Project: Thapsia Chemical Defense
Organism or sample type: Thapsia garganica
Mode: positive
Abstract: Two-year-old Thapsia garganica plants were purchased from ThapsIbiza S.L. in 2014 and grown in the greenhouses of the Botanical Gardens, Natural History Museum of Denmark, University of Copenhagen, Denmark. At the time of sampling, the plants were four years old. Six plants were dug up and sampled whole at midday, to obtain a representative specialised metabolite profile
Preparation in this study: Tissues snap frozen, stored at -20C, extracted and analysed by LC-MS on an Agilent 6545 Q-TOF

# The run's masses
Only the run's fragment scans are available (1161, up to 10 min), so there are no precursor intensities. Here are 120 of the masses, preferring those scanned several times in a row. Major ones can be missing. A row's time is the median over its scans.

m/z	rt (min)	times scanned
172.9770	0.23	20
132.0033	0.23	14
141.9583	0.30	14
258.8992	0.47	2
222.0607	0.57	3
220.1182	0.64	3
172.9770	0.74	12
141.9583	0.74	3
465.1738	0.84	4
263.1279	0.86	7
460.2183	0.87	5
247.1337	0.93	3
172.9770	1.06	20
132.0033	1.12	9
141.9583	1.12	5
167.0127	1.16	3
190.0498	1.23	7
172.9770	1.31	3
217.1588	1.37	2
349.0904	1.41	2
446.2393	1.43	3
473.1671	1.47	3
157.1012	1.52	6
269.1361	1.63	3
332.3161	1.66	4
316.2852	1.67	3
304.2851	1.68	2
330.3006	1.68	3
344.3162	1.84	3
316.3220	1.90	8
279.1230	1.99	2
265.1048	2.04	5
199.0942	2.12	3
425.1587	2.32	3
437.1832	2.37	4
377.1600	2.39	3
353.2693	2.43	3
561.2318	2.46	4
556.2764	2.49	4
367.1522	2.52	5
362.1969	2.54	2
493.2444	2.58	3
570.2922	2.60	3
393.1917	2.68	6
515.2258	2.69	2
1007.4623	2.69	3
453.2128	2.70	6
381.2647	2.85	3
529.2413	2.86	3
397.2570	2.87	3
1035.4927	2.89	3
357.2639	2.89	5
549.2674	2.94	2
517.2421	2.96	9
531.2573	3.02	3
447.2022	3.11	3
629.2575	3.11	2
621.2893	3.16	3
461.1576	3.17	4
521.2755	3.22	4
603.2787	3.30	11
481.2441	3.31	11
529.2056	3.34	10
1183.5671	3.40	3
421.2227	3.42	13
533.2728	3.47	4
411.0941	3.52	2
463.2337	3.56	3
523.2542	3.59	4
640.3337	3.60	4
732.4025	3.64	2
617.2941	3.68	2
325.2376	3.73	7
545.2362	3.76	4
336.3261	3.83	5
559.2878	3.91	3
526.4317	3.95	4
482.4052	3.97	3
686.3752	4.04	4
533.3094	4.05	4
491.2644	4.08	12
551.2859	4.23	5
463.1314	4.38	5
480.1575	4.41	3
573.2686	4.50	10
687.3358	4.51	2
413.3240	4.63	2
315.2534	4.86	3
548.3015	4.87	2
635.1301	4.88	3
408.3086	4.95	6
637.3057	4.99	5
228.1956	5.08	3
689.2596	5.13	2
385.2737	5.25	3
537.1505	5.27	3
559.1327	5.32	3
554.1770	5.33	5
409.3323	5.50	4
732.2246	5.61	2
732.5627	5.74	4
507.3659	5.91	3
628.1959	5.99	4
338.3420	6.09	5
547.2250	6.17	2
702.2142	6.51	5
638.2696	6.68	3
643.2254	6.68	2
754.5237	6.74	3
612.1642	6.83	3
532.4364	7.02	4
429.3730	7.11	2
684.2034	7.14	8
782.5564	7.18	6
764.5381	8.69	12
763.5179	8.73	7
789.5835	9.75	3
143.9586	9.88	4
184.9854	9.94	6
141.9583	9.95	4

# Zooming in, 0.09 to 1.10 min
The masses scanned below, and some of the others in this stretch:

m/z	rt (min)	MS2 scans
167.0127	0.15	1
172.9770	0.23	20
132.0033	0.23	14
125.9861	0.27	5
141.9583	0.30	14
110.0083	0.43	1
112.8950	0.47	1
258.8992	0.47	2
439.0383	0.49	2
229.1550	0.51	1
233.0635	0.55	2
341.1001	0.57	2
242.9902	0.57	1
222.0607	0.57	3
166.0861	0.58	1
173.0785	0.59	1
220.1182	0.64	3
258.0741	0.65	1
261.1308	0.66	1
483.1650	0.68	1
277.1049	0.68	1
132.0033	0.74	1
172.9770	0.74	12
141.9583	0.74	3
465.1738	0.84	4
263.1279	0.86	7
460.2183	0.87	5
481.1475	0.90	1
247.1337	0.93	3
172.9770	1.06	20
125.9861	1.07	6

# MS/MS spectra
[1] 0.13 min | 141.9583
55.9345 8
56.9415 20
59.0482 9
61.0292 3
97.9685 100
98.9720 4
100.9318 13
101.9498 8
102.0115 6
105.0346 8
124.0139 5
Reads as inorganic or metal-containing ion.

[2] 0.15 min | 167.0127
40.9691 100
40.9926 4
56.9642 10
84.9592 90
Reads as inorganic or metal-containing ion.

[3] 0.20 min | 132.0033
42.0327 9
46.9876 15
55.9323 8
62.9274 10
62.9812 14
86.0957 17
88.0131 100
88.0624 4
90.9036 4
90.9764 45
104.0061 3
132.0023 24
Probably not a sample metabolite as such: salt cluster ion, C3H4NO2Na2+. This scan alone may not settle the call.

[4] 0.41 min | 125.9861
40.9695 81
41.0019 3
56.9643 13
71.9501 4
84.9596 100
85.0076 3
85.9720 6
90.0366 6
Reads as inorganic or metal-containing ion.

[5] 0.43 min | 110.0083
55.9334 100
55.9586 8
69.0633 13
Reads as inorganic or metal-containing ion. This scan alone may not settle the call.

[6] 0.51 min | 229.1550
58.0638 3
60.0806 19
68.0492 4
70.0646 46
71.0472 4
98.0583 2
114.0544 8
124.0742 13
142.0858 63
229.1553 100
[M]+ of C11H21N2O3; best candidate, uncertain: Tmap, CC(C(=O)N1CCCC1C(=O)[O-])[N+](C)(C)C. Class: Carboxylic acids and derivatives.
Fragment ions: m/z 58.0638 C3H8N+ (loss of C8H13NO3); m/z 60.0806 C3H10N+ (loss of C8H11NO3); m/z 68.0492 C4H6N+ (loss of C7H15NO3); m/z 70.0646 C4H8N+ (loss of C7H13NO3); m/z 114.0544 C5H8NO2+ (loss of C6H13NO); m/z 124.0742 C7H10NO+ (loss of C4H11NO2); m/z 142.0858 C7H12NO2+ (loss of C4H9NO); m/z 229.1553 C11H21N2O3+ (precursor)
Chance of each structure for C11H20N2O3 [M]+: Tmap, CC(C(=O)N1CCCC1C(=O)[O-])[N+](C)(C)C 0.70; something else 0.30

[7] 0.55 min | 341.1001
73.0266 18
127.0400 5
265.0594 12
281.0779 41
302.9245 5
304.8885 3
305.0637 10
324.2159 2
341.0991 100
Ion formula probably C17H18NaO6+.

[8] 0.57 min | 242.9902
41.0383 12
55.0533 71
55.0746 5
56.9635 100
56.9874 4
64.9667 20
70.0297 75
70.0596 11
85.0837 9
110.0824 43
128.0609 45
Ion formula probably C7H8KO7+. This ion alone may not settle the call. Much of the strong signal is not assigned to this ion.

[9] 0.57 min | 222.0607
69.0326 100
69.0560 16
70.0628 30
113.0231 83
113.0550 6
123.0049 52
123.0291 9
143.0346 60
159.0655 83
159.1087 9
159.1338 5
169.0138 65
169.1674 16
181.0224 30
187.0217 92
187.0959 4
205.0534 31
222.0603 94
Ion formula probably C7H12NO7+. This scan alone may not settle the call.
Fragment ions: m/z 69.0326 C4H5O+ (loss of C3H7NO6); m/z 113.0231 C5H5O3+ (loss of C2H7NO4); m/z 123.0291 C3H7O5+ (loss of C4H5NO2); m/z 143.0346 C6H7O4+ (loss of CH5NO3); m/z 169.0138 C7H5O5+ (loss of 2 H2O + NH3); m/z 222.0603 C7H12NO7+ (precursor)

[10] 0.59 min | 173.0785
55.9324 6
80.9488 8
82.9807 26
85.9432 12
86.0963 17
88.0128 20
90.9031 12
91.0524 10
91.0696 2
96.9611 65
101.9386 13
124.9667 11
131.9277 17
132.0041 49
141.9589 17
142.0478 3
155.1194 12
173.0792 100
Reads as inorganic or metal-containing ion. This scan alone may not settle the call.

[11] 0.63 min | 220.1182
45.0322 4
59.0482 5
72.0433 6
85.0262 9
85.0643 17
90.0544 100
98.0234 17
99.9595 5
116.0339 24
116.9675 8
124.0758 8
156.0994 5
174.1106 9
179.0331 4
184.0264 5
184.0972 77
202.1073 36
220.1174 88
Formula C9H17NO5, ion [M+H]+. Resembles pantothenic acid (CC(C)(CO)C(O)C(=O)NCCC(=O)O) but not peak for peak; possibly an isomer. Compound class: Organooxygen compounds.
Fragment ions: m/z 72.0433 C3H6NO+ (loss of C6H12O4); m/z 90.0544 C3H8NO2+ (loss of C6H10O3); m/z 98.0234 C4H4NO2+; m/z 116.0339 C4H6NO3+ (loss of C5H12O2); m/z 124.0758 C7H10NO+; m/z 184.0972 C9H14NO3+ (loss of 2 H2O); m/z 202.1073 C9H16NO4+ (loss of H2O); m/z 220.1174 C9H18NO5+ (precursor)

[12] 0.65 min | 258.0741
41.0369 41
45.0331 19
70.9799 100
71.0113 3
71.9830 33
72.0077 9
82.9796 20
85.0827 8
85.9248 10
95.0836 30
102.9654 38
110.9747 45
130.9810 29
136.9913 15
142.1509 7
Appears at about the same time as scan 11, and together they fit one molecule, C9H17NO5, as [M+H]+ there and [M+K]+ here. The ion is then C9H17KNO5+.

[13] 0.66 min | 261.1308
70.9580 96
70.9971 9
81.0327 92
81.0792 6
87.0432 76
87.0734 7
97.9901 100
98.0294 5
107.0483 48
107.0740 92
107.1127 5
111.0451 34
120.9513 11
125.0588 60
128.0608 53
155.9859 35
Ion formula probably C10H22NaO6+. This ion alone may not settle the call.

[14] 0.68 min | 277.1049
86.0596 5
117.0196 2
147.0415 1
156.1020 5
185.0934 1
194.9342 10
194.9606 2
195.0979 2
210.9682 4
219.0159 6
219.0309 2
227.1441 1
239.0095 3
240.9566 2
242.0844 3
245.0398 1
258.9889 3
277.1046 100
Ion formula probably C10H22KO6+. This ion alone may not settle the call.

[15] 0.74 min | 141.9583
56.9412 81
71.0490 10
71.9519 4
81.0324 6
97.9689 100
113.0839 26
Reads as inorganic or metal-containing ion. This scan alone may not settle the call.

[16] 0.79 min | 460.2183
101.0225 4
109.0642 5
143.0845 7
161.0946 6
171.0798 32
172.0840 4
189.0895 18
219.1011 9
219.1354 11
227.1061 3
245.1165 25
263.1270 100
Likely formula C21H30O10 ([M+NH4]+, ion C21H34NO10+).
Fragment ions: m/z 109.0642 C7H9O+; m/z 143.0845 C11H11+; m/z 161.0946 C11H13O+; m/z 171.0798 C12H11O+; m/z 189.0895 C12H13O2+; m/z 219.1011 C13H15O3+; m/z 245.1165 C15H17O3+; m/z 263.1270 C15H19O4+ (loss of C6H15NO6)

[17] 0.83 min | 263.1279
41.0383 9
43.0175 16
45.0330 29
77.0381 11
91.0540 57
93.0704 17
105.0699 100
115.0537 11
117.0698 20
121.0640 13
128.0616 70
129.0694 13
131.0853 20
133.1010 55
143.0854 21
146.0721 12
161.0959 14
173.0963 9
The ion is C15H19O4+.
Fragment ions: m/z 41.0383 C3H5+; m/z 43.0175 C2H3O+; m/z 45.0330 C2H5O+; m/z 77.0381 C6H5+ (loss of C9H14O4); m/z 91.0540 C7H7+ (loss of C8H12O4); m/z 93.0704 C7H9+ (loss of C8H10O4); m/z 105.0699 C8H9+ (loss of C7H10O4); m/z 115.0537 C9H7+ (loss of C6H12O4); m/z 117.0698 C9H9+ (loss of C6H10O4); m/z 121.0640 C8H9O+ (loss of C7H10O3); m/z 128.0616 C10H8+•; m/z 129.0694 C10H9+ (loss of C5H10O4); m/z 131.0853 C10H11+ (loss of C5H8O4); m/z 133.1010 C10H13+ (loss of C5H6O4); m/z 143.0854 C11H11+ (loss of C4H8O4); m/z 146.0721 C10H10O+•; m/z 161.0959 C11H13O+ (loss of C4H6O3); m/z 173.0963 C12H13O+ (loss of C3H6O3)

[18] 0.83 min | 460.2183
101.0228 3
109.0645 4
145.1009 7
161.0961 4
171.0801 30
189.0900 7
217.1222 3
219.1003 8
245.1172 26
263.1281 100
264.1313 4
Likely formula C21H30O10 ([M+NH4]+, ion C21H34NO10+).
Fragment ions: m/z 145.1009 C11H13+; m/z 171.0801 C12H11O+; m/z 189.0900 C12H13O2+; m/z 219.1003 C13H15O3+; m/z 245.1172 C15H17O3+; m/z 263.1281 C15H19O4+ (loss of C6H15NO6)

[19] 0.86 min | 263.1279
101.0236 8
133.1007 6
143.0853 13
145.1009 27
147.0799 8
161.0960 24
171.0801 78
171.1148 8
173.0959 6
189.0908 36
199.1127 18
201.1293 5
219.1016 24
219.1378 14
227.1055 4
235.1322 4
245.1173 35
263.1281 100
The ion is C15H19O4+.
Fragment ions: m/z 101.0236 C4H5O3+ (loss of C11H14O); m/z 133.1007 C10H13+ (loss of C5H6O4); m/z 143.0853 C11H11+ (loss of C4H8O4); m/z 145.1009 C11H13+ (loss of C4H6O4); m/z 147.0799 C10H11O+ (loss of C5H8O3); m/z 161.0960 C11H13O+ (loss of C4H6O3); m/z 171.0801 C12H11O+ (loss of C3H8O3); m/z 173.0959 C12H13O+ (loss of C3H6O3); m/z 189.0908 C12H13O2+ (loss of C3H6O2); m/z 219.1016 C13H15O3+ (loss of C2H4O); m/z 219.1378 C14H19O2+ (loss of CO2); m/z 227.1055 C15H15O2+ (loss of 2 H2O); m/z 235.1322 C14H19O3+ (loss of CO); m/z 245.1173 C15H17O3+ (loss of H2O); m/z 263.1281 C15H19O4+ (precursor)

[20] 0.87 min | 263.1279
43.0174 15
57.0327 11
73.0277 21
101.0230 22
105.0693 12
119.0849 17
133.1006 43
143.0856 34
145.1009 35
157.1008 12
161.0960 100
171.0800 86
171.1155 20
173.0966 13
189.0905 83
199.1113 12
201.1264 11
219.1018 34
The ion is C15H19O4+.
Fragment ions: m/z 43.0174 C2H3O+; m/z 57.0327 C3H5O+; m/z 73.0277 C3H5O2+ (loss of C12H14O2); m/z 101.0230 C4H5O3+ (loss of C11H14O); m/z 105.0693 C8H9+ (loss of C7H10O4); m/z 119.0849 C9H11+ (loss of C6H8O4); m/z 133.1006 C10H13+ (loss of C5H6O4); m/z 143.0856 C11H11+ (loss of C4H8O4); m/z 145.1009 C11H13+ (loss of C4H6O4); m/z 157.1008 C12H13+ (loss of C3H6O4); m/z 161.0960 C11H13O+ (loss of C4H6O3); m/z 171.0800 C12H11O+ (loss of C3H8O3); m/z 171.1155 C13H15+ (loss of C2H4O4); m/z 173.0966 C12H13O+ (loss of C3H6O3); m/z 189.0905 C12H13O2+ (loss of C3H6O2); m/z 199.1113 C14H15O+ (loss of CH2O2 + H2O); m/z 201.1264 C14H17O+ (loss of CH2O3); m/z 219.1018 C13H15O3+ (loss of C2H4O)

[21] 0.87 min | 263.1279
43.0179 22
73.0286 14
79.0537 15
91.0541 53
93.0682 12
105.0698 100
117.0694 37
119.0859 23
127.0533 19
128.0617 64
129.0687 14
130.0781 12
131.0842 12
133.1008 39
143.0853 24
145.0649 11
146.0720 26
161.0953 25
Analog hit: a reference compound | C=C1C(=O)OC2C1CCC(C)C(CCC(=O)O)C2(C)O | [M+H-2H2O]+ | delta +15.9949 | +O. That gives C15H19O4+. The link is tentative.
Fragment ions: m/z 43.0179 C2H3O+; m/z 79.0537 C6H7+ (loss of C9H12O4); m/z 91.0541 C7H7+ (loss of C8H12O4); m/z 105.0698 C8H9+ (loss of C7H10O4); m/z 117.0694 C9H9+ (loss of C6H10O4); m/z 119.0859 C9H11+ (loss of C6H8O4); m/z 128.0617 C10H8+•; m/z 129.0687 C10H9+ (loss of C5H10O4); m/z 130.0781 C10H10+•; m/z 131.0842 C10H11+ (loss of C5H8O4); m/z 133.1008 C10H13+ (loss of C5H6O4); m/z 143.0853 C11H11+ (loss of C4H8O4); m/z 145.0649 C10H9O+ (loss of C5H10O3); m/z 146.0720 C10H10O+•; m/z 161.0953 C11H13O+ (loss of C4H6O3)

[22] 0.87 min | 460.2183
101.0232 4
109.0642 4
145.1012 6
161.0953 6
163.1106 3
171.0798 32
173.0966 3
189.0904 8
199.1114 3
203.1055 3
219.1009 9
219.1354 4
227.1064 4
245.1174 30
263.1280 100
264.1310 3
Likely formula C21H30O10 ([M+NH4]+, ion C21H34NO10+).
Fragment ions: m/z 101.0232 C4H5O3+; m/z 109.0642 C7H9O+; m/z 145.1012 C11H13+; m/z 161.0953 C11H13O+; m/z 171.0798 C12H11O+; m/z 189.0904 C12H13O2+; m/z 219.1009 C13H15O3+; m/z 227.1064 C15H15O2+; m/z 245.1174 C15H17O3+; m/z 263.1280 C15H19O4+ (loss of C6H15NO6)

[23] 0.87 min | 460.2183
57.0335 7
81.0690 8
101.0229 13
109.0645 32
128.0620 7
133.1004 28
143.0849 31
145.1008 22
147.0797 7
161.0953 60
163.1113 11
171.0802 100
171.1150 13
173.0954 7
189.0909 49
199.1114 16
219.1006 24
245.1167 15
Likely formula C21H30O10 ([M+NH4]+, ion C21H34NO10+).
Fragment ions: m/z 57.0335 C3H5O+; m/z 81.0690 C6H9+; m/z 101.0229 C4H5O3+; m/z 109.0645 C7H9O+; m/z 133.1004 C10H13+; m/z 143.0849 C11H11+; m/z 145.1008 C11H13+; m/z 147.0797 C10H11O+; m/z 161.0953 C11H13O+; m/z 163.1113 C11H15O+; m/z 171.0802 C12H11O+; m/z 173.0954 C12H13O+; m/z 189.0909 C12H13O2+; m/z 199.1114 C14H15O+; m/z 219.1006 C13H15O3+; m/z 245.1167 C15H17O3+

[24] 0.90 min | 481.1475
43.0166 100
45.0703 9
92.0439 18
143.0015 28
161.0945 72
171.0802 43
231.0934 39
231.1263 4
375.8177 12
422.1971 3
Comes out with scan 16, and the two masses fit one molecule, C21H30O10, as [M+NH4]+ there and [M+K]+ here. The ion is then C21H30KO10+.
Fragment ions: m/z 43.0166 C2H3O+; m/z 45.0703 C3H9+; m/z 161.0945 C11H13O+; m/z 171.0802 C12H11O+

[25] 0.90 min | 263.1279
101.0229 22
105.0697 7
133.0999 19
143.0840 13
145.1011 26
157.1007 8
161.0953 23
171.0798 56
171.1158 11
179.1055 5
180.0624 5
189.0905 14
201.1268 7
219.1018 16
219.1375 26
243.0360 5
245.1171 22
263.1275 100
The ion is C15H19O4+.
Fragment ions: m/z 101.0229 C4H5O3+ (loss of C11H14O); m/z 105.0697 C8H9+ (loss of C7H10O4); m/z 133.0999 C10H13+ (loss of C5H6O4); m/z 143.0840 C11H11+ (loss of C4H8O4); m/z 145.1011 C11H13+ (loss of C4H6O4); m/z 157.1007 C12H13+ (loss of C3H6O4); m/z 161.0953 C11H13O+ (loss of C4H6O3); m/z 171.0798 C12H11O+ (loss of C3H8O3); m/z 171.1158 C13H15+ (loss of C2H4O4); m/z 179.1055 C11H15O2+ (loss of C4H4O2); m/z 189.0905 C12H13O2+ (loss of C3H6O2); m/z 201.1268 C14H17O+ (loss of CH2O3); m/z 219.1018 C13H15O3+ (loss of C2H4O); m/z 219.1375 C14H19O2+ (loss of CO2); m/z 245.1171 C15H17O3+ (loss of H2O); m/z 263.1275 C15H19O4+ (precursor)

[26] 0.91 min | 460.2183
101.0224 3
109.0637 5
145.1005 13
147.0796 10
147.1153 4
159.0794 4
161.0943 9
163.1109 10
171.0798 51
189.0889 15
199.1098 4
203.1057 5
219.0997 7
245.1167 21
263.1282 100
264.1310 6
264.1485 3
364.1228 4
Likely formula C21H30O10 ([M+NH4]+, ion C21H34NO10+).
Fragment ions: m/z 109.0637 C7H9O+; m/z 145.1005 C11H13+; m/z 147.0796 C10H11O+; m/z 163.1109 C11H15O+; m/z 171.0798 C12H11O+; m/z 203.1057 C13H15O2+; m/z 219.0997 C13H15O3+; m/z 245.1167 C15H17O3+; m/z 263.1282 C15H19O4+ (loss of C6H15NO6)

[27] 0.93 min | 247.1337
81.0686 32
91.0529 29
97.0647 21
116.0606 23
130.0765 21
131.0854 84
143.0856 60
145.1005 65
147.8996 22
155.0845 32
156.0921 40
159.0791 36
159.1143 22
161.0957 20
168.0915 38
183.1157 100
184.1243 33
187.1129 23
The ion is C15H19O3+.
Fragment ions: m/z 81.0686 C6H9+ (loss of C9H10O3); m/z 91.0529 C7H7+ (loss of C8H12O3); m/z 97.0647 C6H9O+ (loss of C9H10O2); m/z 116.0606 C9H8+•; m/z 130.0765 C10H10+•; m/z 131.0854 C10H11+ (loss of C5H8O3); m/z 143.0856 C11H11+ (loss of C4H8O3); m/z 145.1005 C11H13+ (loss of C4H6O3); m/z 155.0845 C12H11+ (loss of C3H8O3); m/z 156.0921 C12H12+•; m/z 159.0791 C11H11O+ (loss of C4H8O2); m/z 161.0957 C11H13O+ (loss of C4H6O2); m/z 183.1157 C14H15+ (loss of CH2O2 + H2O); m/z 184.1243 C14H16+•

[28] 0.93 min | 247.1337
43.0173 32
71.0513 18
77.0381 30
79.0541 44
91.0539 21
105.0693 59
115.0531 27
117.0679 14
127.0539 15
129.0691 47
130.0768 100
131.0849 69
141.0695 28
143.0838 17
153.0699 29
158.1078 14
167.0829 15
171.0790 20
Likely formula C15H18O3 ([M+H]+, ion C15H19O3+).
Fragment ions: m/z 43.0173 C2H3O+; m/z 77.0381 C6H5+ (loss of C9H14O3); m/z 79.0541 C6H7+ (loss of C9H12O3); m/z 91.0539 C7H7+ (loss of C8H12O3); m/z 105.0693 C8H9+ (loss of C7H10O3); m/z 115.0531 C9H7+ (loss of C6H12O3); m/z 127.0539 C10H7+ (loss of C5H12O3); m/z 129.0691 C10H9+ (loss of C5H10O3); m/z 130.0768 C10H10+•; m/z 131.0849 C10H11+ (loss of C5H8O3); m/z 141.0695 C11H9+ (loss of C4H10O3); m/z 153.0699 C12H9+; m/z 158.1078 C12H14+•; m/z 171.0790 C12H11O+ (loss of C3H8O2)

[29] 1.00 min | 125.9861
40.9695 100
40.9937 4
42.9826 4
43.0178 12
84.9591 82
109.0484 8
Reads as inorganic or metal-containing ion.

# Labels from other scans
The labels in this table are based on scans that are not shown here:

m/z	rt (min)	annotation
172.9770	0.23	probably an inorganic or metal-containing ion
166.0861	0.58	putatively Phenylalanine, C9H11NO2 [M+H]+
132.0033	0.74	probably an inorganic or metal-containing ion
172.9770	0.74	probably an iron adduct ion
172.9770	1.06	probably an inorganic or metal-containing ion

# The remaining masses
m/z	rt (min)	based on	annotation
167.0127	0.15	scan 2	probably an inorganic or metal-containing ion
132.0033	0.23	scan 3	probably a salt cluster ion
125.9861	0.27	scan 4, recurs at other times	probably an inorganic or metal-containing ion (perhaps background, or a peak's tail)
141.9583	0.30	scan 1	probably an inorganic or metal-containing ion
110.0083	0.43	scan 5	probably an inorganic or metal-containing ion
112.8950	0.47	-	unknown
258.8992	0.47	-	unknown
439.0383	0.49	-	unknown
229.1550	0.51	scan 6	tentatively Tmap, C11H21N2O3 [M]+
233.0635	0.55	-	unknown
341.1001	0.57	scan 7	tentatively C17H18NaO6+
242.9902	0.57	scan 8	tentatively C7H8KO7+ (the spectrum may be mixed)
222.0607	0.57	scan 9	tentatively C7H12NO7+
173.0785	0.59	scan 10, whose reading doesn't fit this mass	unknown
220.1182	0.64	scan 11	tentatively pantothenic acid or an isomer, C9H17NO5 [M+H]+
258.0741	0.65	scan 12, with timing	probably [M+K]+ of the molecule that gives 220.1182 (tentatively pantothenic acid or an isomer)
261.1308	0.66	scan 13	tentatively C10H22NaO6+
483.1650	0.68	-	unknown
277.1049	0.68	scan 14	tentatively C10H22KO6+
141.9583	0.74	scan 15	probably an inorganic or metal-containing ion
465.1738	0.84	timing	probably [M+Na]+ of the molecule that gives 460.2183 (C21H30O10)
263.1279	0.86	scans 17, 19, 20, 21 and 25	C15H19O4+
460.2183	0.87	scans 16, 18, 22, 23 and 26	probably C21H30O10 [M+NH4]+
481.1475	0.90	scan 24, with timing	probably [M+K]+ of the molecule that gives 460.2183 (C21H30O10)
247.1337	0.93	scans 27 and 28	probably C15H18O3 [M+H]+
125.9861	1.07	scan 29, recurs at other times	probably an inorganic or metal-containing ion (perhaps background, or a peak's tail)

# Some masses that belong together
- At 0.64 min, 2 masses probably come from one molecule, tentatively pantothenic acid or an isomer (C9H17NO5): 220.1182 [M+H]+ and 258.0741 [M+K]+.
- At 0.87 min, 3 masses probably come from one molecule, C21H30O10: 460.2183 [M+NH4]+, 465.1738 [M+Na]+ and 481.1475 [M+K]+.